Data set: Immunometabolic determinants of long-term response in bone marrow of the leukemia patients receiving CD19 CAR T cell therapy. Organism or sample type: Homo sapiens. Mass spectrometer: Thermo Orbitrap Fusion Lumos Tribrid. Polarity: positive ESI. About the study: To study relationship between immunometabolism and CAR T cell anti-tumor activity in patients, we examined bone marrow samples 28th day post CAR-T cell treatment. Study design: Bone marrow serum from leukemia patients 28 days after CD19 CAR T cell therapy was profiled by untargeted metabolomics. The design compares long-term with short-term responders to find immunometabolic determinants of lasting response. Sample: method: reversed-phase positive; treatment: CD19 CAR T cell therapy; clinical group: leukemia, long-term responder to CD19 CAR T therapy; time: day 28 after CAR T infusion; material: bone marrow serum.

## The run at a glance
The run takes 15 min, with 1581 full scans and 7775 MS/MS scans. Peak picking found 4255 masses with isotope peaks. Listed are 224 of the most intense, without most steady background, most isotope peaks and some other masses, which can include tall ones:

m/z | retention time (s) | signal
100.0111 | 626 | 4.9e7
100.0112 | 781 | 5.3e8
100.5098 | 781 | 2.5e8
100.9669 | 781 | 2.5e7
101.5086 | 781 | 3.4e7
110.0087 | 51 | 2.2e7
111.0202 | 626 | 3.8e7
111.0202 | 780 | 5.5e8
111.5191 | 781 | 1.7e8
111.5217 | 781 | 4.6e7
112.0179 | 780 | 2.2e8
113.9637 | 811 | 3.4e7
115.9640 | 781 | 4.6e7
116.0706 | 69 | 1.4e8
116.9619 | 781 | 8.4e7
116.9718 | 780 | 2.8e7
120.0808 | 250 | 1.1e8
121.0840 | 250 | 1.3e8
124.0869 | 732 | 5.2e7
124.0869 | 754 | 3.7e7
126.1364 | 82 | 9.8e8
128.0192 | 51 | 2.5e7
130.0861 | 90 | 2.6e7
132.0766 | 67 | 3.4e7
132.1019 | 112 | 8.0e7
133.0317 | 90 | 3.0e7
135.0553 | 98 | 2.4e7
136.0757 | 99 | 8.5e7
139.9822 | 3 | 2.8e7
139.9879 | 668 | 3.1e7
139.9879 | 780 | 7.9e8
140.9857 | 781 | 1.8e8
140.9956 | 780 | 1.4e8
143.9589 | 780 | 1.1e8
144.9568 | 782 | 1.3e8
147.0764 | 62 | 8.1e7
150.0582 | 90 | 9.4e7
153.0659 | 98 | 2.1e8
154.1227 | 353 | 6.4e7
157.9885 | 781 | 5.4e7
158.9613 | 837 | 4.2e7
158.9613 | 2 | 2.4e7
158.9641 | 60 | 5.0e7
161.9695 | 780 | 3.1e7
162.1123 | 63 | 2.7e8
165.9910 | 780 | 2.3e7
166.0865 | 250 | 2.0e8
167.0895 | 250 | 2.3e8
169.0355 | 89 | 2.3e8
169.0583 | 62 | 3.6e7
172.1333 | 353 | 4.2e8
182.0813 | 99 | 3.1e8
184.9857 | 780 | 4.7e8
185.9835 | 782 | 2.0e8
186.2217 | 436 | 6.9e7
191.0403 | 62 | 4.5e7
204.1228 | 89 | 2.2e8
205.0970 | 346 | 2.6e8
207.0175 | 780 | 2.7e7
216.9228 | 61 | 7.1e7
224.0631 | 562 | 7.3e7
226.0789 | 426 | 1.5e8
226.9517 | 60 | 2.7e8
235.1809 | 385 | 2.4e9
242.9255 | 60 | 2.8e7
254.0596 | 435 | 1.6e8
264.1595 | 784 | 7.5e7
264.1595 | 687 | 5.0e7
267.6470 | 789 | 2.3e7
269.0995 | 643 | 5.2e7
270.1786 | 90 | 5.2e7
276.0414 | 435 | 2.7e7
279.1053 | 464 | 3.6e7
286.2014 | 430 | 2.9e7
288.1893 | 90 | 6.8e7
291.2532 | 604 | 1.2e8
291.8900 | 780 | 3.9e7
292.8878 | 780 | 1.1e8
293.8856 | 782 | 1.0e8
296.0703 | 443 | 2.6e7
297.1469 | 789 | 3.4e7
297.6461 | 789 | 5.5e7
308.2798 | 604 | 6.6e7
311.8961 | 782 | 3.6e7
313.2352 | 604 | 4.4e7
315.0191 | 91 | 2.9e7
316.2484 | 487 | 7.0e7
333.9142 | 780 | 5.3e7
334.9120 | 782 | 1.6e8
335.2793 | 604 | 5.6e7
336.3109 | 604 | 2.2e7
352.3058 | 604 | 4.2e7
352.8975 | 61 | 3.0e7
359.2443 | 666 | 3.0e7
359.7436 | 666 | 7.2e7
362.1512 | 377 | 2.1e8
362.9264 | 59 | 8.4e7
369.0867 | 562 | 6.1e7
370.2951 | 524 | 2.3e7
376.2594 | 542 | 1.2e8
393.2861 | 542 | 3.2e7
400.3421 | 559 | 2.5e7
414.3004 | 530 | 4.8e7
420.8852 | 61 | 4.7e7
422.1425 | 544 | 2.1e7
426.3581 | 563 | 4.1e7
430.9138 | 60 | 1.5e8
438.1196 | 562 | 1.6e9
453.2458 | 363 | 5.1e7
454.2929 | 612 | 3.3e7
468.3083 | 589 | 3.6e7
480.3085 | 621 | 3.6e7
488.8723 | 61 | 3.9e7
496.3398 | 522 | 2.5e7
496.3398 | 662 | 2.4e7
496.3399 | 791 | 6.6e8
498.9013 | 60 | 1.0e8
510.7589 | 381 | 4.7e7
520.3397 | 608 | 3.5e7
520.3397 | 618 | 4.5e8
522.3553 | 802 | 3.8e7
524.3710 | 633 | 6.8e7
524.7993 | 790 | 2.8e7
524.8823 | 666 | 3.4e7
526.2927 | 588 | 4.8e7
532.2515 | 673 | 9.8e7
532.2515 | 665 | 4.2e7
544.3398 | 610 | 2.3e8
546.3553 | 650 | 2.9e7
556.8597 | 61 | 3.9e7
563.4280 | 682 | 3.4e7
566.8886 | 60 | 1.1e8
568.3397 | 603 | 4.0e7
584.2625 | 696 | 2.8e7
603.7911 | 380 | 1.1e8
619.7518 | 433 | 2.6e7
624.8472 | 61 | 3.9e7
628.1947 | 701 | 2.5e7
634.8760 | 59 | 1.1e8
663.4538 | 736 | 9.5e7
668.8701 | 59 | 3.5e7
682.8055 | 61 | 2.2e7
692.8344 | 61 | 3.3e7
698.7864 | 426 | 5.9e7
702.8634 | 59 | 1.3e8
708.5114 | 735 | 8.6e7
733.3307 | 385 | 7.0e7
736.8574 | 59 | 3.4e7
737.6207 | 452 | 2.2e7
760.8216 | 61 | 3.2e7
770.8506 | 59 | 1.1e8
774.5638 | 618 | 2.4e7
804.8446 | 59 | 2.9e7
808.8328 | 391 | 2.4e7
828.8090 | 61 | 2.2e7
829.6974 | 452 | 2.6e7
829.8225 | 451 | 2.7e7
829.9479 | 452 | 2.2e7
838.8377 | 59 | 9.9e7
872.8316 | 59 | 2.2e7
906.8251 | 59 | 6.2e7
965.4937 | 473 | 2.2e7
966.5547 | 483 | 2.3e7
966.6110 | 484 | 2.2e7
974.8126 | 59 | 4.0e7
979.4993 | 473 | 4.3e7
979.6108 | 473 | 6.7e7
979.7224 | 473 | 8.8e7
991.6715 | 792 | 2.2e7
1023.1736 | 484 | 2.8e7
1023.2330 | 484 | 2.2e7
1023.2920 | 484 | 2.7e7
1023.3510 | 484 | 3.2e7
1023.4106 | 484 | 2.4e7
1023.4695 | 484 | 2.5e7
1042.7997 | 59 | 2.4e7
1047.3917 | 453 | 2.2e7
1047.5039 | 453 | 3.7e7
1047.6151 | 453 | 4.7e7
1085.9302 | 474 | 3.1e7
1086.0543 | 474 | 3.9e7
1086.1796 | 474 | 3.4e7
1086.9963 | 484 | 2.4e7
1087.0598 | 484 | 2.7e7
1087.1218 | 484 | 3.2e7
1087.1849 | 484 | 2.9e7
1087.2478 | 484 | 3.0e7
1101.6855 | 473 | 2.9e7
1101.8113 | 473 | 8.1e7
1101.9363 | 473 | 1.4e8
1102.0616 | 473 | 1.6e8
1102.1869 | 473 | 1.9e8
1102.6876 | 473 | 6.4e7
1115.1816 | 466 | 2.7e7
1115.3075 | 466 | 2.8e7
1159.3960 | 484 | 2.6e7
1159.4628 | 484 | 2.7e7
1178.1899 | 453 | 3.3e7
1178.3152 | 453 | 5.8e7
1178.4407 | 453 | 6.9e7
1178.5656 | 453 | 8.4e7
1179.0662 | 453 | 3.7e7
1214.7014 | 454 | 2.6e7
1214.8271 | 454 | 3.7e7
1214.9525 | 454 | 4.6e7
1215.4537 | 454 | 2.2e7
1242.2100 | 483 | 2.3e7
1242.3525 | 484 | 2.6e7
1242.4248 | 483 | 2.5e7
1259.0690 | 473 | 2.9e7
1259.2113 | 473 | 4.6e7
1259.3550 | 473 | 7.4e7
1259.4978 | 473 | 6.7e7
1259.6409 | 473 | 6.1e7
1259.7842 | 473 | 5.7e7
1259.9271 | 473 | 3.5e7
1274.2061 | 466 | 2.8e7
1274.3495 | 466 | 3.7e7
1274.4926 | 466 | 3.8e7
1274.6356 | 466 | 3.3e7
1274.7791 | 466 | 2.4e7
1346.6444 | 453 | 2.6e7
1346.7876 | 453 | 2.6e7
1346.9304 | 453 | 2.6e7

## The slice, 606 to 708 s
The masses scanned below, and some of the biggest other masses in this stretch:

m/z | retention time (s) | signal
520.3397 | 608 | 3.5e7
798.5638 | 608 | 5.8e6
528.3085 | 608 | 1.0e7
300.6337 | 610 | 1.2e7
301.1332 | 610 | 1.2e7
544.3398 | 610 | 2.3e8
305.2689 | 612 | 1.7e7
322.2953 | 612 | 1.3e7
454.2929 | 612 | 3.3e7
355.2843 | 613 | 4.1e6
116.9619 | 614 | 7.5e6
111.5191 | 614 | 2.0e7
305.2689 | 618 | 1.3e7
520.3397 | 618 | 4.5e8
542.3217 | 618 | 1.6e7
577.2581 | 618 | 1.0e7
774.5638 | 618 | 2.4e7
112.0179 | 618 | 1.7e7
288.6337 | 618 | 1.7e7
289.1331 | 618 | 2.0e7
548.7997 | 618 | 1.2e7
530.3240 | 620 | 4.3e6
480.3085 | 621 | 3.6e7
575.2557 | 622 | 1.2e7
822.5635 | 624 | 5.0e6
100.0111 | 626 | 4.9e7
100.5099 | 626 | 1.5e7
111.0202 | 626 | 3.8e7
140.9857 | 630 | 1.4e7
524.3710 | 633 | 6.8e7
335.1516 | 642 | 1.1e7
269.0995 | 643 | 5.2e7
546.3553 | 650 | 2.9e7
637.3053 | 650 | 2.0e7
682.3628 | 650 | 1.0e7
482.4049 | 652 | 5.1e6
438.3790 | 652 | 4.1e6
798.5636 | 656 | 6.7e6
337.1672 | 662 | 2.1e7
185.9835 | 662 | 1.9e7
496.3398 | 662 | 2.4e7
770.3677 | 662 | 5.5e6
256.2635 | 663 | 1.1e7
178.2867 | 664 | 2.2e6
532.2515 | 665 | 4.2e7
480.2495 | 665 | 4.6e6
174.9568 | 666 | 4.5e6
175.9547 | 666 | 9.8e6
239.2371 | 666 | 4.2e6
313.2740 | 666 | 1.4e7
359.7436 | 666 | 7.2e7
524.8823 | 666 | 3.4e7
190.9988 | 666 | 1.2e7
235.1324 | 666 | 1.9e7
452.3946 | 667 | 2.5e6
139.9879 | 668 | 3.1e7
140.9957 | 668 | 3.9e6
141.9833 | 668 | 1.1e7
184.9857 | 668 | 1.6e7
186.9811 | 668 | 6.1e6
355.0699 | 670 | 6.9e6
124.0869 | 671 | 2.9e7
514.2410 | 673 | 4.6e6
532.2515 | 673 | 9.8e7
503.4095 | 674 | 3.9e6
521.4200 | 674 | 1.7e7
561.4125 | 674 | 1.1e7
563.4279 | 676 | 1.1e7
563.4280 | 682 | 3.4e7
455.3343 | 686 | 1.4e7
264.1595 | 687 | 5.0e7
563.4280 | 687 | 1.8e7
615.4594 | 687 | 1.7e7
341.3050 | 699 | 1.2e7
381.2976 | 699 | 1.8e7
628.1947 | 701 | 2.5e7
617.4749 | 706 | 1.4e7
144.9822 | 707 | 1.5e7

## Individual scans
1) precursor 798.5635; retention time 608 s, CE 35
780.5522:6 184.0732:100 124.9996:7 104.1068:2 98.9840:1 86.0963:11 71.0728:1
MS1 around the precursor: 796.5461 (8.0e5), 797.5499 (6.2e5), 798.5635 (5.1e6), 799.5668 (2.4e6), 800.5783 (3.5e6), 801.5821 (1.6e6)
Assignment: [M+H]+ of PC 36:4;O, C44H80NO9P. Confidence 0.98.
Fragment ions: 780.5522: C44H79NO8P+; 184.0732: C5H15NO4P+; 124.9996: C2H6O4P+; 86.0963: C5H12N+

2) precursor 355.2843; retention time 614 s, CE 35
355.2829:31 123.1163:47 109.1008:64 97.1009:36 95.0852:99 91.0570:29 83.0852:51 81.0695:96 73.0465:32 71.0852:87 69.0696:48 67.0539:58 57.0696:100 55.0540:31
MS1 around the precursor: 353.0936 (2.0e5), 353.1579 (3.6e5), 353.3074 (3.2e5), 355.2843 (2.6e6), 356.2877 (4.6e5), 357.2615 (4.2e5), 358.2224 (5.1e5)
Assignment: Ion formula C21H39O4+; adduct and structure open. Confidence 1.00.
Fragment ions: 355.2829: precursor; 123.1163: C9H15+; 109.1008: C8H13+; 97.1009: C7H13+; 95.0852: C7H11+; 83.0852: C6H11+; 81.0695: C6H9+; 71.0852: C5H11+; 69.0696: C5H9+; 67.0539: C5H7+; 57.0696: C4H9+; 55.0540: C4H7+

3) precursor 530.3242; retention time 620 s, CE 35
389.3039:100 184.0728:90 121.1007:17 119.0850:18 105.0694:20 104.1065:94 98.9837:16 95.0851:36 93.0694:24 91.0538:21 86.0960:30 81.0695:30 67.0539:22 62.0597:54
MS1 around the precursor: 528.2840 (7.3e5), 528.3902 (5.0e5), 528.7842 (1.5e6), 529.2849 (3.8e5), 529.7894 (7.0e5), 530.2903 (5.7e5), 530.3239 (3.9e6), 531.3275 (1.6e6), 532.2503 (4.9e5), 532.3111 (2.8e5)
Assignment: Ion formula C27H49NO7P+; adduct and structure open. Confidence 0.97. Class: Glycerophospholipids.
Fragment ions: 389.3039: C25H41O3+; 184.0728: C5H15NO4P+; 121.1007: C9H13+; 119.0850: C9H11+; 105.0694: C8H9+; 104.1065: C5H14NO+; 98.9837: H4O4P+; 95.0851: C7H11+; 93.0694: C7H9+; 91.0538: C7H7+; 86.0960: C5H12N+; 81.0695: C6H9+; 67.0539: C5H7+; 62.0597: C2H8NO+

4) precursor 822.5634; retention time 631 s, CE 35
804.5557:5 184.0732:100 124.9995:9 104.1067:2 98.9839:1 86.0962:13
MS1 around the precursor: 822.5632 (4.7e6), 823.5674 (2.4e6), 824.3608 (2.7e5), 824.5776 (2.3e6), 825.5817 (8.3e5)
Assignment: Ion C46H81NO9P+, likely [M+H]+ of C46H80NO9P; structure open. Confidence 0.91. Class: Glycerophospholipids.
Fragment ions: 184.0732: C5H15NO4P+; 124.9995: C2H6O4P+; 86.0962: C5H12N+

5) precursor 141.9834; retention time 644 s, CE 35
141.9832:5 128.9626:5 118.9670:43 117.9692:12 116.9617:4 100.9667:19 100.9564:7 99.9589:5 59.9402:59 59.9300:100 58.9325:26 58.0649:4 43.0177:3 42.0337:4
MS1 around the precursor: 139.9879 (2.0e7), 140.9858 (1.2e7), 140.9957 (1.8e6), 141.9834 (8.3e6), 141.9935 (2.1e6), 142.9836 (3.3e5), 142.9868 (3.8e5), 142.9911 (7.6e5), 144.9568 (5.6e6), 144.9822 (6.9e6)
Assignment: Reads as inorganic or metal-containing ion. Confidence 0.80.

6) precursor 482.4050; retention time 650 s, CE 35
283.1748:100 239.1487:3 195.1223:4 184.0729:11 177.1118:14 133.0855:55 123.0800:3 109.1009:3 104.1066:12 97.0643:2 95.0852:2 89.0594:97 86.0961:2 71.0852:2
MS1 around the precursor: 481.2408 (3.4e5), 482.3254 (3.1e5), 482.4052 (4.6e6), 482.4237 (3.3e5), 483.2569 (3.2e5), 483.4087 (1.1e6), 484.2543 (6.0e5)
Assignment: Ion C25H56NO7+, likely [M+NH4]+ of C25H52O7; structure open. Confidence 0.91. Class: Organooxygen compounds.
Chance of each structure for C25H52O7 [M+NH4]+: CCCCCCCCCCCCCOCCOCCOCCOCCOCCOCCO, p=28%; CCCCCCCCCCCC(C)OCCOCCOCCOCCOCCOCCO (in silico), p=6%; not listed, p=66%
Fragment ions: 283.1748: C12H27O7+

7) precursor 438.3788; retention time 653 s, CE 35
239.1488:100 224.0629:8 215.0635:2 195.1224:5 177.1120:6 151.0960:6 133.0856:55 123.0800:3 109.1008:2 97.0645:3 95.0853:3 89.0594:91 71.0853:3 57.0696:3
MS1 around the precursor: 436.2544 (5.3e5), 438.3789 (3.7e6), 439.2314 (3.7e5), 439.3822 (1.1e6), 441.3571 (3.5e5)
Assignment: Ion C23H52NO6+, likely [M+NH4]+ of C23H48O6; structure open. Confidence 0.88.
Chance of each structure for C23H48O6 [M+NH4]+: 2-[2-[2-[2-(2-tridecoxyethoxy)ethoxy]ethoxy]ethoxy]ethanol, CCCCCCCCCCCCCOCCOCCOCCOCCOCCO, p=20%; CCCCCCCCCCCC(C)OCCOCCOCCOCCOCCO (in silico), p=11%; not listed, p=69%
Fragment ions: 239.1488: C10H23O6+; 195.1224: C8H19O5+; 151.0960: C6H15O4+

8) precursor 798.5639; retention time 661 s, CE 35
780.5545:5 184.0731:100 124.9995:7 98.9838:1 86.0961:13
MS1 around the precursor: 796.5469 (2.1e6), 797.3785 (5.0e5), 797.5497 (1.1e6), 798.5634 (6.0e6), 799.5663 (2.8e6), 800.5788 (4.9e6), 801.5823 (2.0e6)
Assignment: [M+H]+ of PC 36:4;O, C44H80NO9P. Confidence 0.98.
Fragment ions: 184.0731: C5H15NO4P+; 124.9995: C2H6O4P+; 86.0961: C5H12N+

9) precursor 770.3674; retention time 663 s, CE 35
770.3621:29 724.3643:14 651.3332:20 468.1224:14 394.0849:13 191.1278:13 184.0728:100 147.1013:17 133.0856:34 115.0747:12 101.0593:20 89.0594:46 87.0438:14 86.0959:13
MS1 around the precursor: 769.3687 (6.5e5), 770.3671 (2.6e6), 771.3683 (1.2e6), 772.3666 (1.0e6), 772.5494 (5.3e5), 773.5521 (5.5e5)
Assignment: Low-mass fragments fit 147.1013 C7H15O3+, 133.0856 C6H13O3+, 115.0747 C6H11O2+, 101.0593 C5H9O2+, 89.0594 C4H9O2+, 87.0438 C4H7O2+, 86.0959 C5H12N+. Possible markers: 133.0856 (polyethylene glycol unit), 89.0594 (polyethylene glycol unit). No formula scored well. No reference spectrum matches.

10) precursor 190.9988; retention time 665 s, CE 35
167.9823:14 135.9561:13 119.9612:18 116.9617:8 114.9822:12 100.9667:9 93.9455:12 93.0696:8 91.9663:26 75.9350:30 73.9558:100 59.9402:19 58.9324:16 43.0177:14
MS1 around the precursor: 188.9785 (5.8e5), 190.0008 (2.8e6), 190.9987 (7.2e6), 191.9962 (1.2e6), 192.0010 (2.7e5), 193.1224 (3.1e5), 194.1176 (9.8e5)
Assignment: Reads as inorganic or metal-containing ion. Confidence 0.80.

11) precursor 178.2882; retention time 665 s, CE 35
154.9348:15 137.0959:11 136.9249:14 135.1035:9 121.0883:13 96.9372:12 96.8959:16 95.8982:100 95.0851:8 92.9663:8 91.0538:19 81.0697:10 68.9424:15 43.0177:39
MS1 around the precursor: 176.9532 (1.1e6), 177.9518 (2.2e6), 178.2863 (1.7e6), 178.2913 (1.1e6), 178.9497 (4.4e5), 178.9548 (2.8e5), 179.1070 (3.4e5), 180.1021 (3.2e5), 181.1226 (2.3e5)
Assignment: No formula scored well. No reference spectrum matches. The spectrum may be mixed.

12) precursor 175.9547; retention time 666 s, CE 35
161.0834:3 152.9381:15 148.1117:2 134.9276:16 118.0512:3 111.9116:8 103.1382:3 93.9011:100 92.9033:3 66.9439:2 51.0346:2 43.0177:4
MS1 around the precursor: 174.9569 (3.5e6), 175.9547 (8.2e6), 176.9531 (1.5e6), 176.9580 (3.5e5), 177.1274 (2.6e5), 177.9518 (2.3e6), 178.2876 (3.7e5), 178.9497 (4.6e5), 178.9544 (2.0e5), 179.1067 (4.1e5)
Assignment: Reads as inorganic or metal-containing ion. Confidence 0.80.

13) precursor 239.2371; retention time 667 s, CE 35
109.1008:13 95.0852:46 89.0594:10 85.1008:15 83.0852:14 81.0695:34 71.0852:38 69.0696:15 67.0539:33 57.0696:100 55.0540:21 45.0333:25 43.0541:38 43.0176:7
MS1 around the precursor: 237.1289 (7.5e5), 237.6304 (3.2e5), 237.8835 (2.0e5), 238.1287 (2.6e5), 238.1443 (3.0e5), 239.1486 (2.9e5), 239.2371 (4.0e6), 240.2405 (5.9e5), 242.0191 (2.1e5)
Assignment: Ion formula C16H31O+; adduct and structure open. Confidence 1.00. Class: Fatty Acyls.
Fragment ions: 109.1008: C8H13+; 95.0852: C7H11+; 85.1008: C6H13+; 83.0852: C6H11+; 81.0695: C6H9+; 71.0852: C5H11+; 69.0696: C5H9+; 67.0539: C5H7+; 57.0696: C4H9+; 55.0540: C4H7+; 45.0333: C2H5O+; 43.0541: C3H7+; 43.0176: C2H3O+

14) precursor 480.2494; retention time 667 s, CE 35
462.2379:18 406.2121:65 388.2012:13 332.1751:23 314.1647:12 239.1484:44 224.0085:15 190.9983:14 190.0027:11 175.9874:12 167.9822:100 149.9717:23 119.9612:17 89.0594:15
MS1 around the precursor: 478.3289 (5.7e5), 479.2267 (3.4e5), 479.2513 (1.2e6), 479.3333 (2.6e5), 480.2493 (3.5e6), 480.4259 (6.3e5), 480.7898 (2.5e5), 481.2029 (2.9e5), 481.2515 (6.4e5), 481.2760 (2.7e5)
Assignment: Mass differences fit H2O to 462.2379. Low-mass fragments fit 89.0594 C4H9O2+. No formula scored well. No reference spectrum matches.

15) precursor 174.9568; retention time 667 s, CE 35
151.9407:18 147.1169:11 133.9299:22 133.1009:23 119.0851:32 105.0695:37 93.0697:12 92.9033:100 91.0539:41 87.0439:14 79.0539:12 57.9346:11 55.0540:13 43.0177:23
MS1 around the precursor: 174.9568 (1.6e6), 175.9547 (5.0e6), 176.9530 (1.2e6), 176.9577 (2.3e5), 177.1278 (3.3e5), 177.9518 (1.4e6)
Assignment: No formula scored well. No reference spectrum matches.

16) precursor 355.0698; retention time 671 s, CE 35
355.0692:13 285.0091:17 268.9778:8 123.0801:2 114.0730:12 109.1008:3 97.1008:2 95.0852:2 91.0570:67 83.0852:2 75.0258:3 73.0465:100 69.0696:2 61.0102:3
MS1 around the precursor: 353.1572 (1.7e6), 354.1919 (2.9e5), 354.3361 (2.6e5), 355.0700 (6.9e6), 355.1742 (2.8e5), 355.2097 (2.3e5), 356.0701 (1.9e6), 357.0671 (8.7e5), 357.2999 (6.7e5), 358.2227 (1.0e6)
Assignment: Reads as siloxane background ion. Confidence 0.95.

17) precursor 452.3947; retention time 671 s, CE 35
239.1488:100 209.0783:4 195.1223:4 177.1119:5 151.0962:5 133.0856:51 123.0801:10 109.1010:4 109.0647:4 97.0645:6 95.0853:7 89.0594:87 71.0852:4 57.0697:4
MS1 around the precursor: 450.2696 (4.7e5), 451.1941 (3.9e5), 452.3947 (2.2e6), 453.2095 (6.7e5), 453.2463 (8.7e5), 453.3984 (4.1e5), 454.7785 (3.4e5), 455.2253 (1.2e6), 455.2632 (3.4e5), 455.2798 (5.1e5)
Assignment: Likely CCCCCCCCCCCCCCOCCOCCOCCOCCOCCO or a close isomer (C24H50O6, [M+NH4]+). Confidence 0.73. Class: Organooxygen compounds.
Fragment ions: 239.1488: C10H23O6+; 151.0962: C6H15O4+; 123.0801: C8H11O+; 109.1010: C8H13+; 97.0645: C6H9O+; 95.0853: C7H11+; 71.0852: C5H11+

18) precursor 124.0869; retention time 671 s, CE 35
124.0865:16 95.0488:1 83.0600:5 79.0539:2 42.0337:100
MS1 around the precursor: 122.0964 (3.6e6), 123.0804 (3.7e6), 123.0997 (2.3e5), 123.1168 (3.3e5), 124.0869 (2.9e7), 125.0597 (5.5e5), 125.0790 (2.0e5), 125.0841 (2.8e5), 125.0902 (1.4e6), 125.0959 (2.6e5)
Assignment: Likely 3,3'-Iminobispropanenitrile, N#CCCNCCC#N or a close isomer (C6H9N3, [M+H]+). Confidence 0.78.
Chance of each structure for C6H9N3 [M+H]+: 3,3'-Iminobispropanenitrile, N#CCCNCCC#N, p=44%; not listed, p=56%
Fragment ions: 124.0865: precursor; 83.0600: C4H7N2+; 42.0337: C2H4N+

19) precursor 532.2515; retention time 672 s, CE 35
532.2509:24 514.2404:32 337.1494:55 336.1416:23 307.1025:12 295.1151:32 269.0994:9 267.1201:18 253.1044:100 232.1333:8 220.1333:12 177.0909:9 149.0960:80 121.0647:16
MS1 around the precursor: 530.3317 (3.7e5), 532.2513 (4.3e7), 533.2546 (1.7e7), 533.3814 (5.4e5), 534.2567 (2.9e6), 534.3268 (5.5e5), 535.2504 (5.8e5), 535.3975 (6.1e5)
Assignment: Mass differences fit H2O to 514.2404. Formula candidates: C26H39NNaO9+, score 0.86. If right, neutral C26H39NO9, [M+Na]+. Assuming C26H39NNaO9+: fragments: 514.2404 C26H37NNaO8+, 336.1416 C15H23NNaO6+, 295.1151 C13H20NaO6+, 269.0994 C11H18NaO6+, 267.1201 C12H20NaO5+, 253.1044 C11H18NaO5+, 232.1333 C14H18NO2+, 220.1333 C13H18NO2+, 177.0909 C11H13O2+, 149.0960 C10H13O+, 121.0647 C8H9O+. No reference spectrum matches.

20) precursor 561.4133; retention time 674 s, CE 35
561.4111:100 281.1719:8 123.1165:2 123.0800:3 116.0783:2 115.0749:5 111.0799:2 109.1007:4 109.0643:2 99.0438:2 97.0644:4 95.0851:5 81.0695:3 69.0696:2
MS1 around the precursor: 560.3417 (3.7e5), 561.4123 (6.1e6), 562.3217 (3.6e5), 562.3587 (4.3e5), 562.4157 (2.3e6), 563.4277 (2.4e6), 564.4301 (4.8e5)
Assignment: Ion formula probably C32H58NaO6+. A better scan would help confirm this. Confidence 0.74.
Fragment ions: 561.4111: precursor; 281.1719: C14H26NaO4+; 123.1165: C9H15+; 123.0800: C8H11O+; 115.0749: C6H11O2+; 111.0799: C7H11O+; 109.1007: C8H13+; 109.0643: C7H9O+; 99.0438: C5H7O2+; 97.0644: C6H9O+; 95.0851: C7H11+; 81.0695: C6H9+; 69.0696: C5H9+

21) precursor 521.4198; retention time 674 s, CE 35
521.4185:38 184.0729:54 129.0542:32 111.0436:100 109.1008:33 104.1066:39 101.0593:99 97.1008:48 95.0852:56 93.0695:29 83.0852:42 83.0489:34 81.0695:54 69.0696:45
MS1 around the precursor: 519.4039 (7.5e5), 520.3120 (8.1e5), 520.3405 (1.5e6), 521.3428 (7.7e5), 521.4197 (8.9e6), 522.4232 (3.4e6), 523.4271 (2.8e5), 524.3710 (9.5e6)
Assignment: Low-mass fragments fit 129.0542 C6H9O3+, 111.0436 C6H7O2+, 109.1008 C8H13+, 104.1066 C5H14NO+, 101.0593 C5H9O2+, 97.1008 C7H13+, 95.0852 C7H11+, 93.0695 C7H9+, 83.0852 C6H11+, 83.0489 C5H7O+, 81.0695 C6H9+, 69.0696 C5H9+. Possible markers: 104.1066 (choline). No formula scored well. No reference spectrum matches.

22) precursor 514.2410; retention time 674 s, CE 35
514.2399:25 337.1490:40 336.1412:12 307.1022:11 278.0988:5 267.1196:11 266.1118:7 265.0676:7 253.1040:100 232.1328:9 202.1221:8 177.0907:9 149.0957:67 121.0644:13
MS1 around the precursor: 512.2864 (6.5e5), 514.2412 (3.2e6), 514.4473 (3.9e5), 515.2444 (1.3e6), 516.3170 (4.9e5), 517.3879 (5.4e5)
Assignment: Low-mass fragments fit 149.0957 C10H13O+, 121.0644 C8H9O+. Formula candidates: C32H36NO3S+, score 0.12; C26H37NNaO8+, score 0.09. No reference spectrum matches.

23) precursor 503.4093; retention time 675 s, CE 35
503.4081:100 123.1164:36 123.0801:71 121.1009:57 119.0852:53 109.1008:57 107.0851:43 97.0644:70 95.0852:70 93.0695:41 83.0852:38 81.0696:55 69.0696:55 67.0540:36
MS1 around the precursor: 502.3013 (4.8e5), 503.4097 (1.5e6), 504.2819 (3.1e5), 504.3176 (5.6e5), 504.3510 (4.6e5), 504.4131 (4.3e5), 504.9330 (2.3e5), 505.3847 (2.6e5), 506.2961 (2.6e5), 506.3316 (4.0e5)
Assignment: Ion formula C32H55O4+; adduct and structure open. Confidence 0.98.
Fragment ions: 503.4081: precursor; 123.1164: C9H15+; 123.0801: C8H11O+; 121.1009: C9H13+; 119.0852: C9H11+; 109.1008: C8H13+; 107.0851: C8H11+; 97.0644: C6H9O+; 95.0852: C7H11+; 93.0695: C7H9+; 83.0852: C6H11+; 81.0696: C6H9+; 69.0696: C5H9+; 67.0540: C5H7+

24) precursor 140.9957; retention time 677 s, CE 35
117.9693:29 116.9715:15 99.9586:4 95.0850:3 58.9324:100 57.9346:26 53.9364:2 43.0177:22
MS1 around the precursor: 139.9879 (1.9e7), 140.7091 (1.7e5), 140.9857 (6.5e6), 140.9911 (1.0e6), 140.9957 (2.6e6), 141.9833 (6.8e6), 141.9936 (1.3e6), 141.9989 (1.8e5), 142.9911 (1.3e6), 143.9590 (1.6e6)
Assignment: Reads as inorganic or metal-containing ion. Confidence 0.80. The spectrum may be mixed.

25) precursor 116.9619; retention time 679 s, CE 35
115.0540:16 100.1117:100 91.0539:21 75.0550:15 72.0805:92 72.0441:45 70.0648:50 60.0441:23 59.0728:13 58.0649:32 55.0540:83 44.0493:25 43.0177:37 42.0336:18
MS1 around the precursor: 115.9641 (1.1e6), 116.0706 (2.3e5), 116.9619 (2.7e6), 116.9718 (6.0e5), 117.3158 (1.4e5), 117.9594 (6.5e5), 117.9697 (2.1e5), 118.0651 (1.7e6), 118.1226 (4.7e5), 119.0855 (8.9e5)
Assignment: No formula scored well. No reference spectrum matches.

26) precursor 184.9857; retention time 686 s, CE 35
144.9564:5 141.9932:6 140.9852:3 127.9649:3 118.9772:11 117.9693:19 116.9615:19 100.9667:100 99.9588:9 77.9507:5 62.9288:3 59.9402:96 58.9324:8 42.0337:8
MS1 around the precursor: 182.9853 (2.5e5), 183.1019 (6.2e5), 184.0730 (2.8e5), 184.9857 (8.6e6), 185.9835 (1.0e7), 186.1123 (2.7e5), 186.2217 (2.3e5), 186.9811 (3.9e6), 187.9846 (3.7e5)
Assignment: Reads as inorganic or metal-containing ion. Confidence 0.80.

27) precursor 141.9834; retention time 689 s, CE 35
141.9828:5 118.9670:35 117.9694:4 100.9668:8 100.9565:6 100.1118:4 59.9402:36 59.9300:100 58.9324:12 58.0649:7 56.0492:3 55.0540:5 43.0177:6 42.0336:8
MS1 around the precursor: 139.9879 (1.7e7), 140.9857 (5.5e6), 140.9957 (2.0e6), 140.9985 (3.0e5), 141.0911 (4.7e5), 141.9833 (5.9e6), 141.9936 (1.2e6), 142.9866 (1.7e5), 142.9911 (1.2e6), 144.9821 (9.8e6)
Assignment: Reads as inorganic or metal-containing ion. Confidence 0.80.

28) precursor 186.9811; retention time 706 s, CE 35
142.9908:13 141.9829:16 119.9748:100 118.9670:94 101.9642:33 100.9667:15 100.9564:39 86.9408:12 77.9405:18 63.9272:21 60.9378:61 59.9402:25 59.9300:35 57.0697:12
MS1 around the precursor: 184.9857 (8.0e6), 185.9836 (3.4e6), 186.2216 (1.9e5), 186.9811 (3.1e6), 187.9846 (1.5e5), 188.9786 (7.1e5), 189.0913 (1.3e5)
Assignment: Reads as inorganic or metal-containing ion. Confidence 0.80.

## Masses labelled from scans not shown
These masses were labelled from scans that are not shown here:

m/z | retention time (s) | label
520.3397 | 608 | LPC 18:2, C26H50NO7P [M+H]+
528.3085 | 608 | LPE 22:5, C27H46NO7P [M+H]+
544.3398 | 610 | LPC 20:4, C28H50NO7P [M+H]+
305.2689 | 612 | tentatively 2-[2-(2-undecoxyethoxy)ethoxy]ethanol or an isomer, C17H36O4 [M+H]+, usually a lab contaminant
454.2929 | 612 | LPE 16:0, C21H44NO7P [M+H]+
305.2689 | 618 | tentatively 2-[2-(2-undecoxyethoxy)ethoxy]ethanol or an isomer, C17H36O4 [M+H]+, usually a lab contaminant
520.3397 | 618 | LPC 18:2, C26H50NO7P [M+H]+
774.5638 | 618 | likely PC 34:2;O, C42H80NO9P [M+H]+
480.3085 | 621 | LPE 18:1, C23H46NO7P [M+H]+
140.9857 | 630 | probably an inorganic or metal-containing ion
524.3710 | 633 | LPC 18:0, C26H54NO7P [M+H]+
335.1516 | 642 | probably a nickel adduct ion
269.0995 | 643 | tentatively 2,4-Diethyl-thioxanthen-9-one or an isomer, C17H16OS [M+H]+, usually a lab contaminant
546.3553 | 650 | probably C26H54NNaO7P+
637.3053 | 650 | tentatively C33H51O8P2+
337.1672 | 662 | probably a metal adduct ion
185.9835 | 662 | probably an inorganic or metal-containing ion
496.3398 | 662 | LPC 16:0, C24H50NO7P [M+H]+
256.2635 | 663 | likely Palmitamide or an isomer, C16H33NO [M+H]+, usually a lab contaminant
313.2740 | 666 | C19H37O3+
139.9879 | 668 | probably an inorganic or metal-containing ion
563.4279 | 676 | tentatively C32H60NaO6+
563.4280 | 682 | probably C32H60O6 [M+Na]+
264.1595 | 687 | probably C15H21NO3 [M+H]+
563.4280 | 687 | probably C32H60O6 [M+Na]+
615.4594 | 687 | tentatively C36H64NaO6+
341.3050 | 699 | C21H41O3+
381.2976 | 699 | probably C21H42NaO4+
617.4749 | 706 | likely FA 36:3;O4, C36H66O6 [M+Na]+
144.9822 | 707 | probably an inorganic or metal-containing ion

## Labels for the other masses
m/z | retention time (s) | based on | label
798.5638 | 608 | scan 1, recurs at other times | PC 36:4;O, C44H80NO9P [M+H]+ (perhaps background, or a peak's tail)
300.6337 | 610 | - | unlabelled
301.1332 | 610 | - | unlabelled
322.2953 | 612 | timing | probably [M+NH4]+ of the molecule that gives 305.2689 (tentatively 2-[2-(2-undecoxyethoxy)ethoxy]ethanol or an isomer), usually a lab contaminant
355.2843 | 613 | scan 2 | C21H39O4+
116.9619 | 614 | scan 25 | unlabelled
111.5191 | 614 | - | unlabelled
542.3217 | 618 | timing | probably [M+Na]+ of the molecule that gives 520.3397 (LPC 18:2)
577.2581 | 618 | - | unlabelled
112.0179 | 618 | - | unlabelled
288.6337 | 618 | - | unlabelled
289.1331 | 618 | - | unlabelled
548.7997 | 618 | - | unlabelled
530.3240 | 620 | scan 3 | C27H49NO7P+
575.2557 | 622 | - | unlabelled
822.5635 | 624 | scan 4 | probably C46H80NO9P [M+H]+
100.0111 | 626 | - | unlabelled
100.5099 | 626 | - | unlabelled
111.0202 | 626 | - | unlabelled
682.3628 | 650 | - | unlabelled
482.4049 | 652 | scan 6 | probably C25H52O7 [M+NH4]+, in a PEG-type series, so probably a contaminant
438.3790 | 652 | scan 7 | probably C23H48O6 [M+NH4]+, in a PEG-type series, so probably a contaminant
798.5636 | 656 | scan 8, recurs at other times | PC 36:4;O, C44H80NO9P [M+H]+ (perhaps background, or a peak's tail)
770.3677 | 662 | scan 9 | unlabelled
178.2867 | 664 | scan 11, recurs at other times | unlabelled (perhaps background, or a peak's tail)
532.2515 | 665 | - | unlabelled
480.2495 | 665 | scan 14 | unlabelled
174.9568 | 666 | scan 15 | unlabelled
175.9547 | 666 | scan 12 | probably an inorganic or metal-containing ion
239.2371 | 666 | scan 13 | C16H31O+
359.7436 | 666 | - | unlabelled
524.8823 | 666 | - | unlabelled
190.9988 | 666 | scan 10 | probably an inorganic or metal-containing ion
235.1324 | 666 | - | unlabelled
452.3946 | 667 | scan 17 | likely CCCCCCCCCCCCCCOCCOCCOCCOCCOCCO or an isomer, C24H50O6 [M+NH4]+, usually a lab contaminant
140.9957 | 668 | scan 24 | probably an inorganic or metal-containing ion
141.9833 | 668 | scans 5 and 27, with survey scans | probably an isotope peak of 139.9879
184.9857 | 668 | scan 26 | probably an inorganic or metal-containing ion
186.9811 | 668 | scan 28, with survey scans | probably an isotope peak of 184.9857
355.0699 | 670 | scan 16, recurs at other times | probably a siloxane background ion (perhaps background, or a peak's tail)
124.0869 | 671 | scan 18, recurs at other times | likely 3,3'-Iminobispropanenitrile or an isomer, C6H9N3 [M+H]+ (perhaps background, or a peak's tail)
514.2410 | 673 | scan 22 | unlabelled
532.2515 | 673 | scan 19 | unlabelled
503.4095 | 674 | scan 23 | C32H55O4+
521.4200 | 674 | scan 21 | unlabelled
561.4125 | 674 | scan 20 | tentatively C32H58NaO6+
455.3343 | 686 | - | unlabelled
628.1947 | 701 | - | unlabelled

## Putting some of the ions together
- At 612 s, 2 masses probably come from one molecule, tentatively 2-[2-(2-undecoxyethoxy)ethoxy]ethanol or an isomer (C17H36O4), usually a lab contaminant: 305.2689 [M+H]+ and 322.2953 [M+NH4]+.
- At 618 s, 2 masses probably come from one molecule, LPC 18:2 (C26H50NO7P): 520.3397 [M+H]+ and 542.3217 [M+Na]+.